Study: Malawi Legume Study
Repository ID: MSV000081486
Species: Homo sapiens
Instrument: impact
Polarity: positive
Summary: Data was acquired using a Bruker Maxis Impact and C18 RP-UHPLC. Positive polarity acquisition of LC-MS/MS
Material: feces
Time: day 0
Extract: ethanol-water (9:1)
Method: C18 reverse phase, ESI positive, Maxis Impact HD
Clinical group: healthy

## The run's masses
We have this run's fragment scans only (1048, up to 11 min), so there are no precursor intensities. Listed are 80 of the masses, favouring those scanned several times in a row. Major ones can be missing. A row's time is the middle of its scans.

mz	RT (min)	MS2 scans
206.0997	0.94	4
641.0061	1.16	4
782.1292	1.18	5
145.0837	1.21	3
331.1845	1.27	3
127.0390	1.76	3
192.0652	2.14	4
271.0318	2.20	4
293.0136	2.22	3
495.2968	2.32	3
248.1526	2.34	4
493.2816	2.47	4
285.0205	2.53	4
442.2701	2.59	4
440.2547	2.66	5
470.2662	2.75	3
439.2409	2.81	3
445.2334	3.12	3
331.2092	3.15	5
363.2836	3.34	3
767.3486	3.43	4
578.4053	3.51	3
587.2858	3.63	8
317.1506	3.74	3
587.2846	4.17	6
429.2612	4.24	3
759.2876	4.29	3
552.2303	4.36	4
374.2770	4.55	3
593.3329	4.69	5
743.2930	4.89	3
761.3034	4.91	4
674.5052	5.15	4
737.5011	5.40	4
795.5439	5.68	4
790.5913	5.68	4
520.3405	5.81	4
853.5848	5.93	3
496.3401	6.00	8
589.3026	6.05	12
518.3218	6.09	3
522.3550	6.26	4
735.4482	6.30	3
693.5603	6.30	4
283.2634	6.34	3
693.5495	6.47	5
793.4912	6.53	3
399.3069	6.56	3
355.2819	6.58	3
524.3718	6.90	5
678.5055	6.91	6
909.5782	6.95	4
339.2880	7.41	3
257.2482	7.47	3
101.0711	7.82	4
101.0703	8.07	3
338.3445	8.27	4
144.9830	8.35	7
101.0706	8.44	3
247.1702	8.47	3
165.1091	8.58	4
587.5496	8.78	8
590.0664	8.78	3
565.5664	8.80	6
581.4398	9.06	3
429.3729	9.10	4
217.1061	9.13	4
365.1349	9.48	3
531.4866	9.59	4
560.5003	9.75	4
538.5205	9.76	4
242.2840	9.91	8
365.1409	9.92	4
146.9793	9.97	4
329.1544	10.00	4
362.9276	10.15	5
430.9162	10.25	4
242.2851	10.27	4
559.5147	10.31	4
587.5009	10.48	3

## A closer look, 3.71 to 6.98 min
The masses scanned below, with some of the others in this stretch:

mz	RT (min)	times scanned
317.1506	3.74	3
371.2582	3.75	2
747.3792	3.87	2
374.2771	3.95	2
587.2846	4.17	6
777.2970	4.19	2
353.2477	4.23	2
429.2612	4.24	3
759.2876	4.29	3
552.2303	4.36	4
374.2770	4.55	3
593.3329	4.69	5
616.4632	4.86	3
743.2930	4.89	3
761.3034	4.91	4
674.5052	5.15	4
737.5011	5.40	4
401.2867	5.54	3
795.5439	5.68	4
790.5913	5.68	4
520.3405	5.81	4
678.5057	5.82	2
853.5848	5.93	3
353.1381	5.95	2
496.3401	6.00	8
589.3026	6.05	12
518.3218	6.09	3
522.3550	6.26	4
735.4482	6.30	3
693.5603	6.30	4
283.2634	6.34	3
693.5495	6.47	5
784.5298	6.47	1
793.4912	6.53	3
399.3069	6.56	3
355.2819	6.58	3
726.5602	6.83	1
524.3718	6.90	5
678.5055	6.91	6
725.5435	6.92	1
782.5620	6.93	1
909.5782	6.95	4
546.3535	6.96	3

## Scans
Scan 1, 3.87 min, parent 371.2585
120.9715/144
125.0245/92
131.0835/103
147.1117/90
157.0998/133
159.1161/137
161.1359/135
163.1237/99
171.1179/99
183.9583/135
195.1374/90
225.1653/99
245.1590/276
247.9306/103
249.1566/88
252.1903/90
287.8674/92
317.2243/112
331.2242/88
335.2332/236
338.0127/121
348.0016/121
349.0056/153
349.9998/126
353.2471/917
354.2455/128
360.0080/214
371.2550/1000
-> The ion is C24H35O3+.

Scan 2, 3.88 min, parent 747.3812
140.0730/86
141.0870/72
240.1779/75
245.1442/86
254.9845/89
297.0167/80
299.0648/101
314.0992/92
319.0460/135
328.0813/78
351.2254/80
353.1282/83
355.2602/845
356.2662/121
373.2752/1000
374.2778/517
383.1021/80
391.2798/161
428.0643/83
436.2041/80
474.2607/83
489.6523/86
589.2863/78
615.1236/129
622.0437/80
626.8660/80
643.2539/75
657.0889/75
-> Best ion formula, uncertain: C36H59O16+.

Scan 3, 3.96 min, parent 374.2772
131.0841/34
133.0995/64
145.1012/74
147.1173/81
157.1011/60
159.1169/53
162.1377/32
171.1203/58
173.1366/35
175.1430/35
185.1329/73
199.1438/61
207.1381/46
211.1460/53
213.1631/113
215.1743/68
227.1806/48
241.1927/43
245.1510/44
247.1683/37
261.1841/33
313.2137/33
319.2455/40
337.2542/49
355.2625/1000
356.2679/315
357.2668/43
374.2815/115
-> Fragments with one fitting formula: 159.1169 C12H15+, 157.1011 C12H13+, 147.1173 C11H15+, 145.1012 C11H13+. Formula candidates: C20H37N3NaO2+, score 0.08.

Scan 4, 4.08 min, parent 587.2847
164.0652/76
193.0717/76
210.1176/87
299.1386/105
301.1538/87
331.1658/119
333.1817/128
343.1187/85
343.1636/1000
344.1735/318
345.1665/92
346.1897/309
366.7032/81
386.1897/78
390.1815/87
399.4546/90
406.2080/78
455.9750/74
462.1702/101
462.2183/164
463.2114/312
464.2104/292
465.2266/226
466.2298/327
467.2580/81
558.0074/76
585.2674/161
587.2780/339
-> Best ion formula, uncertain: C33H39N4O6+. Confidence 0.66.
Possible structures for C33H38N4O6 [M+H]+ (probability):
- Phycourobilin, C=CC1=C(C)C(CC2=NC(=Cc3[nH]c(CC4NC(=O)C(C)=C4C=C)c(C)c3CCC(=O)O)C(CCC(=O)O)=C2C)NC1=O: 0.19
- C=CC1=C(C)C(Cc2[nH]c(C=c3[nH]c(=CC4=NC(=O)C(C)C4=CC)c(C)c3CCC(=O)O)c(CCC(=O)O)c2C)NC1=O: 0.09
- C=CC1=C(C)C(=O)NC1=Cc1[nH]c(Cc2[nH]c(C=C3NC(=O)C(=CC)C3C)c(C)c2CCC(=O)O)c(CCC(=O)O)c1C: 0.03
- something else: 0.69
Fragment ions:
- 299.1386: C17H19N2O3+
- 301.1538: C17H21N2O3+
- 331.1658: C18H23N2O4+
- 333.1817: C18H25N2O4+
- 346.1897: C22H24N3O+
- 390.1815: C23H24N3O3+
- 462.1702: C30H24NO4+
- 462.2183: C30H28N3O2+
- 463.2114: C28H31O6+

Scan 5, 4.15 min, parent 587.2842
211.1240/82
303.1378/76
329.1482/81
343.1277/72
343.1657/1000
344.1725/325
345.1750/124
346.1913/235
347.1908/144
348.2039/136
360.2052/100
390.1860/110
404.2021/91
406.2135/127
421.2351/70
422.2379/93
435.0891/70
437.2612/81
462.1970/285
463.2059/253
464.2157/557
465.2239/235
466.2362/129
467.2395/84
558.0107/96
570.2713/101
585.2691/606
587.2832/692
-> Likely formula C33H38N4O6 ([M+H]+, ion C33H39N4O6+). Confidence 0.88. Class: Tetrapyrroles and derivatives.
Possible structures for C33H38N4O6 [M+H]+ (probability):
- C=CC1=C(C)C(Cc2[nH]c(C=c3[nH]c(=CC4=NC(=O)C(C)C4=CC)c(C)c3CCC(=O)O)c(CCC(=O)O)c2C)NC1=O: 0.45
- something else: 0.55
Fragment ions:
- 211.1240: C14H15N2+
- 303.1378: C21H19O2+
- 343.1277: C18H19N2O5+
- 343.1657: C19H23N2O4+
- 346.1913: C22H24N3O+
- 347.1908: C14H27N4O6+
- 360.2052: C23H26N3O+
- 390.1860: C28H24NO+
- 404.2021: C29H26NO+
- 437.2612: C30H33N2O+
- 464.2157: C26H30N3O5+
- 465.2239: C28H33O6+
- 467.2395: C28H35O6+
- 587.2832: precursor

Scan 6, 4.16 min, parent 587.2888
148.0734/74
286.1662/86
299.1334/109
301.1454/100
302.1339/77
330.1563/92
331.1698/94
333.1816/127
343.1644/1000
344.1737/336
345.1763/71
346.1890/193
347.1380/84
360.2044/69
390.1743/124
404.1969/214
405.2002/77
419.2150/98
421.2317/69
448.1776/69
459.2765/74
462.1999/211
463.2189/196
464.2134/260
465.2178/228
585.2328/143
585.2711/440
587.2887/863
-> Best ion formula, uncertain: C33H39N4O6+. Confidence 0.59.
Possible structures for C33H38N4O6 [M+H]+ (probability):
- Phycourobilin, C=CC1=C(C)C(CC2=NC(=Cc3[nH]c(CC4NC(=O)C(C)=C4C=C)c(C)c3CCC(=O)O)C(CCC(=O)O)=C2C)NC1=O: 0.05
- C=CC1=C(C)C(Cc2[nH]c(C=c3[nH]c(=CC4=NC(=O)C(C)C4=CC)c(C)c3CCC(=O)O)c(CCC(=O)O)c2C)NC1=O: 0.05
- something else: 0.90
Fragment ions:
- 286.1662: C14H24NO5+
- 299.1334: C12H19N4O5+
- 302.1339: C12H20N3O6+
- 331.1698: C23H23O2+
- 333.1816: C18H25N2O4+
- 343.1644: C19H23N2O4+
- 404.1969: C24H26N3O3+
- 421.2317: C22H33N2O6+
- 448.1776: C26H26NO6+
- 462.1999: C26H28N3O5+
- 465.2178: C30H29N2O3+
- 587.2887: precursor

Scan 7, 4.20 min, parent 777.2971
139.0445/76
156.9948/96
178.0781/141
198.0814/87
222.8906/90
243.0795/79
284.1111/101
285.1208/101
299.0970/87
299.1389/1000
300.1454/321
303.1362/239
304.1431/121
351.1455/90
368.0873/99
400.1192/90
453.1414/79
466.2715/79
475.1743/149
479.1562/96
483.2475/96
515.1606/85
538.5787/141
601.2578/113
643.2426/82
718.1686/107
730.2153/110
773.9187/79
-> Likely formula C39H44N4O13 ([M+H]+, ion C39H45N4O13+). This scan alone may not settle the call. Confidence 0.72.
Fragment ions:
- 243.0795: C18H11O+
- 299.1389: C17H19N2O3+
- 300.1454: C14H22NO6+
- 304.1431: C19H18N3O+
- 368.0873: C18H14N3O6+
- 515.1606: C20H27N4O12+

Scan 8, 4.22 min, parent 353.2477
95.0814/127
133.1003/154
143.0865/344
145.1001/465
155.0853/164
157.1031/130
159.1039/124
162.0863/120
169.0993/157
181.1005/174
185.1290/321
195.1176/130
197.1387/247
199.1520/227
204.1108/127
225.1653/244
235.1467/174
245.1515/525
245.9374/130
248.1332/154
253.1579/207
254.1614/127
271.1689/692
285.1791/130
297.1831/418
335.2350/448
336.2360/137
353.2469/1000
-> Best ion formula, uncertain: C24H33O2+. Possibly formed in the source.

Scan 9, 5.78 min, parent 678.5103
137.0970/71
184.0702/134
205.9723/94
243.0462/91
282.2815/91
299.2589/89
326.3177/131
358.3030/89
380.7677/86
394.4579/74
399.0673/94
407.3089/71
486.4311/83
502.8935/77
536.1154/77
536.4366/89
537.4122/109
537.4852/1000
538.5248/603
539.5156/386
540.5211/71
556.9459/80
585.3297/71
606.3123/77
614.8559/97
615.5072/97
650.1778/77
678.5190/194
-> Best ion formula, uncertain: C36H73NO8P+. Confidence 0.75. Class: Glycerophospholipids.
Fragment ions:
- 137.0970: C9H13O+
- 282.2815: C18H36NO+
- 299.2589: C18H35O3+
- 537.4852: C34H65O4+

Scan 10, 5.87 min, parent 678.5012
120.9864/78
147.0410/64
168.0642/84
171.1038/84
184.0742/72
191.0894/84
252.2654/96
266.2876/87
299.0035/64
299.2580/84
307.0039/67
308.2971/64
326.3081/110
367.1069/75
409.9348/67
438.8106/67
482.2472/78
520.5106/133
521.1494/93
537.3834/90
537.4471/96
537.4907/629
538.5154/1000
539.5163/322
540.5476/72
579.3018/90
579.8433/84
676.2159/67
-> Best ion formula, uncertain: C36H73NO8P+. This scan alone may not settle the call. Confidence 0.69.
Fragment ions:
- 184.0742: C5H15NO4P+
- 299.2580: C18H35O3+
- 308.2971: C20H38NO+
- 326.3081: C20H40NO2+
- 520.5106: C34H66NO2+
- 537.4471: C33H62O3P+
- 537.4907: C34H65O4+

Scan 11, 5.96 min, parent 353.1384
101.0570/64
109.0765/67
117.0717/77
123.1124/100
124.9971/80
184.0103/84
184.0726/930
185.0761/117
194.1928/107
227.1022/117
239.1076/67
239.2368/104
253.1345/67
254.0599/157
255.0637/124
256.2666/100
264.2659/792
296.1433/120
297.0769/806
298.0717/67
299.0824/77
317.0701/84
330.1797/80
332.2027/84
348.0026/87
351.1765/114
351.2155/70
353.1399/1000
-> Neutral losses: C4H8 to 297.0769. Fragments with one fitting formula: 109.0765 C6H9N2+.

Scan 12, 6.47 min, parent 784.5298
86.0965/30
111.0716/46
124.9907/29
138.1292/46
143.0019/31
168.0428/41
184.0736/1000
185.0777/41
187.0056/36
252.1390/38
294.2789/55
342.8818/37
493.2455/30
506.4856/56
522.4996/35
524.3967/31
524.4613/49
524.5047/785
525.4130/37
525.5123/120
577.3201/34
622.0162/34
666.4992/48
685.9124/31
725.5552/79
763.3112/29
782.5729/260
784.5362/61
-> Likely formula C39H78NO12P ([M+H]+, ion C39H79NO12P+). Confidence 0.89. Class: Sphingolipids.
Fragment ions:
- 168.0428: C4H11NO4P+
- 184.0736: C5H15NO4P+
- 294.2789: C19H36NO+
- 524.5047: C33H66NO3+
- 666.4992: C38H68NO8+
- 784.5362: precursor

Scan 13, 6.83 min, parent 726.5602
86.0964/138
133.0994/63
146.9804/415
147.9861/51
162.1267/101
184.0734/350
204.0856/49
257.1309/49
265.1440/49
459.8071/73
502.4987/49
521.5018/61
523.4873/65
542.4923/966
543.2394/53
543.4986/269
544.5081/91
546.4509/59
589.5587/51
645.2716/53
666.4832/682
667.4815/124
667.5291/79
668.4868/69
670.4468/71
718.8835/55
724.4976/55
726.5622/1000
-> Best ion formula, uncertain: C41H78N2O6P+. What was isolated is the M+1 isotope of that ion. Confidence 0.52.

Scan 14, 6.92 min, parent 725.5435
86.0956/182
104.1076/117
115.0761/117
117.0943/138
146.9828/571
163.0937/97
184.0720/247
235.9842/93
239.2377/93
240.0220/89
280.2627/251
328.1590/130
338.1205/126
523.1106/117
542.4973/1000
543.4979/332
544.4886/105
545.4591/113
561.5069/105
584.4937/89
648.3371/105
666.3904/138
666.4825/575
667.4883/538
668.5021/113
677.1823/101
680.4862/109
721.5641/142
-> Neutral losses: C2H7N to 680.4862. Fragments with one fitting formula: 115.0761 C6H11O2+, 104.1076 C5H14NO+, 86.0956 C5H12N+.

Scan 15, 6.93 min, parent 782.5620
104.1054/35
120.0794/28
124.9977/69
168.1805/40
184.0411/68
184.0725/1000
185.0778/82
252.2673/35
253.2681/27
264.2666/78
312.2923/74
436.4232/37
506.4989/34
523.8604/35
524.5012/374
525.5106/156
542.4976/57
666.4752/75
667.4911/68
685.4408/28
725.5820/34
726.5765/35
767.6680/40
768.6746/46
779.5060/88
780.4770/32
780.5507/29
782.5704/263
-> Best ion formula, uncertain: C42H82NNaO8P+. Confidence 0.86. Class: Glycerophospholipids. This ion alone may not settle the call.
Fragment ions:
- 312.2923: C19H38NO2+
- 524.5012: C33H66NO3+
- 542.4976: C36H64NO2+
- 782.5704: precursor

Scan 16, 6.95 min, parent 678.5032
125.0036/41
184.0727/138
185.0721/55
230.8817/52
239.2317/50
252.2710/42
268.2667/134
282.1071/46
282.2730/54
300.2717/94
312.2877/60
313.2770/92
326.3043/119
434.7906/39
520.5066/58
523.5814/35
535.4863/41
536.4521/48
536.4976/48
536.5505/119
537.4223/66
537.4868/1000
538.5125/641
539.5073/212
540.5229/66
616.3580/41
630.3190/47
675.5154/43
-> Best ion formula, uncertain: C36H73NO8P+. Confidence 0.75. Class: Glycerophospholipids.
Fragment ions:
- 184.0727: C5H15NO4P+
- 312.2877: C19H38NO2+
- 326.3043: C20H40NO2+
- 520.5066: C34H66NO2+
- 535.4863: C31H68O4P+
- 537.4868: C34H65O4+
- 539.5073: C34H67O4+

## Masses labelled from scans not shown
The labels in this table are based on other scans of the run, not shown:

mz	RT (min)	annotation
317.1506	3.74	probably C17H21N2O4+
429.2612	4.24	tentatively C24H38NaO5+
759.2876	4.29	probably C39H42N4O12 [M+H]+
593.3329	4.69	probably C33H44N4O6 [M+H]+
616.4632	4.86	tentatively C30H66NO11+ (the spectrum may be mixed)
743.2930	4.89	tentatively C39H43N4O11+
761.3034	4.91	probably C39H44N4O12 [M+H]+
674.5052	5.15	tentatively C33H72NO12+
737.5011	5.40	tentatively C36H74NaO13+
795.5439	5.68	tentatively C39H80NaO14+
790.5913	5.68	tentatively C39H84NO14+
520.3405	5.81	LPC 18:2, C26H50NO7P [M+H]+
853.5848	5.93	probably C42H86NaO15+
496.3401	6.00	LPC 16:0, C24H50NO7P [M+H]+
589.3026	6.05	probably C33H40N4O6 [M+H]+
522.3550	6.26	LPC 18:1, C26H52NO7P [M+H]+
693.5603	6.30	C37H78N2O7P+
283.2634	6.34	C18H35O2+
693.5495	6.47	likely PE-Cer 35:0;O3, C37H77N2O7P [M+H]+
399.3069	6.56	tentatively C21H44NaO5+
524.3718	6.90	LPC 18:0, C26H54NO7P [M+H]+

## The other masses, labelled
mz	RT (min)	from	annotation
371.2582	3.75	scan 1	probably C24H35O3+
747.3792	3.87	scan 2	tentatively C36H59O16+
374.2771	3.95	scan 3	unknown
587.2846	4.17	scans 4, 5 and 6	probably C33H38N4O6 [M+H]+
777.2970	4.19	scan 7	probably C39H44N4O13 [M+H]+
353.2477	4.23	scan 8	tentatively C24H33O2+
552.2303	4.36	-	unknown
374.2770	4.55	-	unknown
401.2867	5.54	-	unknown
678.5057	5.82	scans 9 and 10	tentatively C36H73NO8P+
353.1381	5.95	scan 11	unknown
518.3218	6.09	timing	probably [M+Na]+ of the molecule that gives 496.3401 (LPC 16:0)
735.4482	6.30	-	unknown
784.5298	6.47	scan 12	probably C39H78NO12P [M+H]+
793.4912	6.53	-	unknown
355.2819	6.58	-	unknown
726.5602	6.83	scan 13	perhaps an isotope peak of C41H78N2O6P+
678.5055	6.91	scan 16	tentatively C36H73NO8P+
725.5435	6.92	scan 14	unknown
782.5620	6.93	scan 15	tentatively C42H82NNaO8P+
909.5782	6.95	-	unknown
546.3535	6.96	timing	probably [M+Na]+ of the molecule that gives 524.3718 (LPC 18:0)

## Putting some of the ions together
- At 6.00 min, 2 masses probably come from one molecule, LPC 16:0 (C24H50NO7P): 496.3401 [M+H]+ and 518.3218 [M+Na]+.
- At 6.90 min, 2 masses probably come from one molecule, LPC 18:0 (C26H54NO7P): 524.3718 [M+H]+ and 546.3535 [M+Na]+.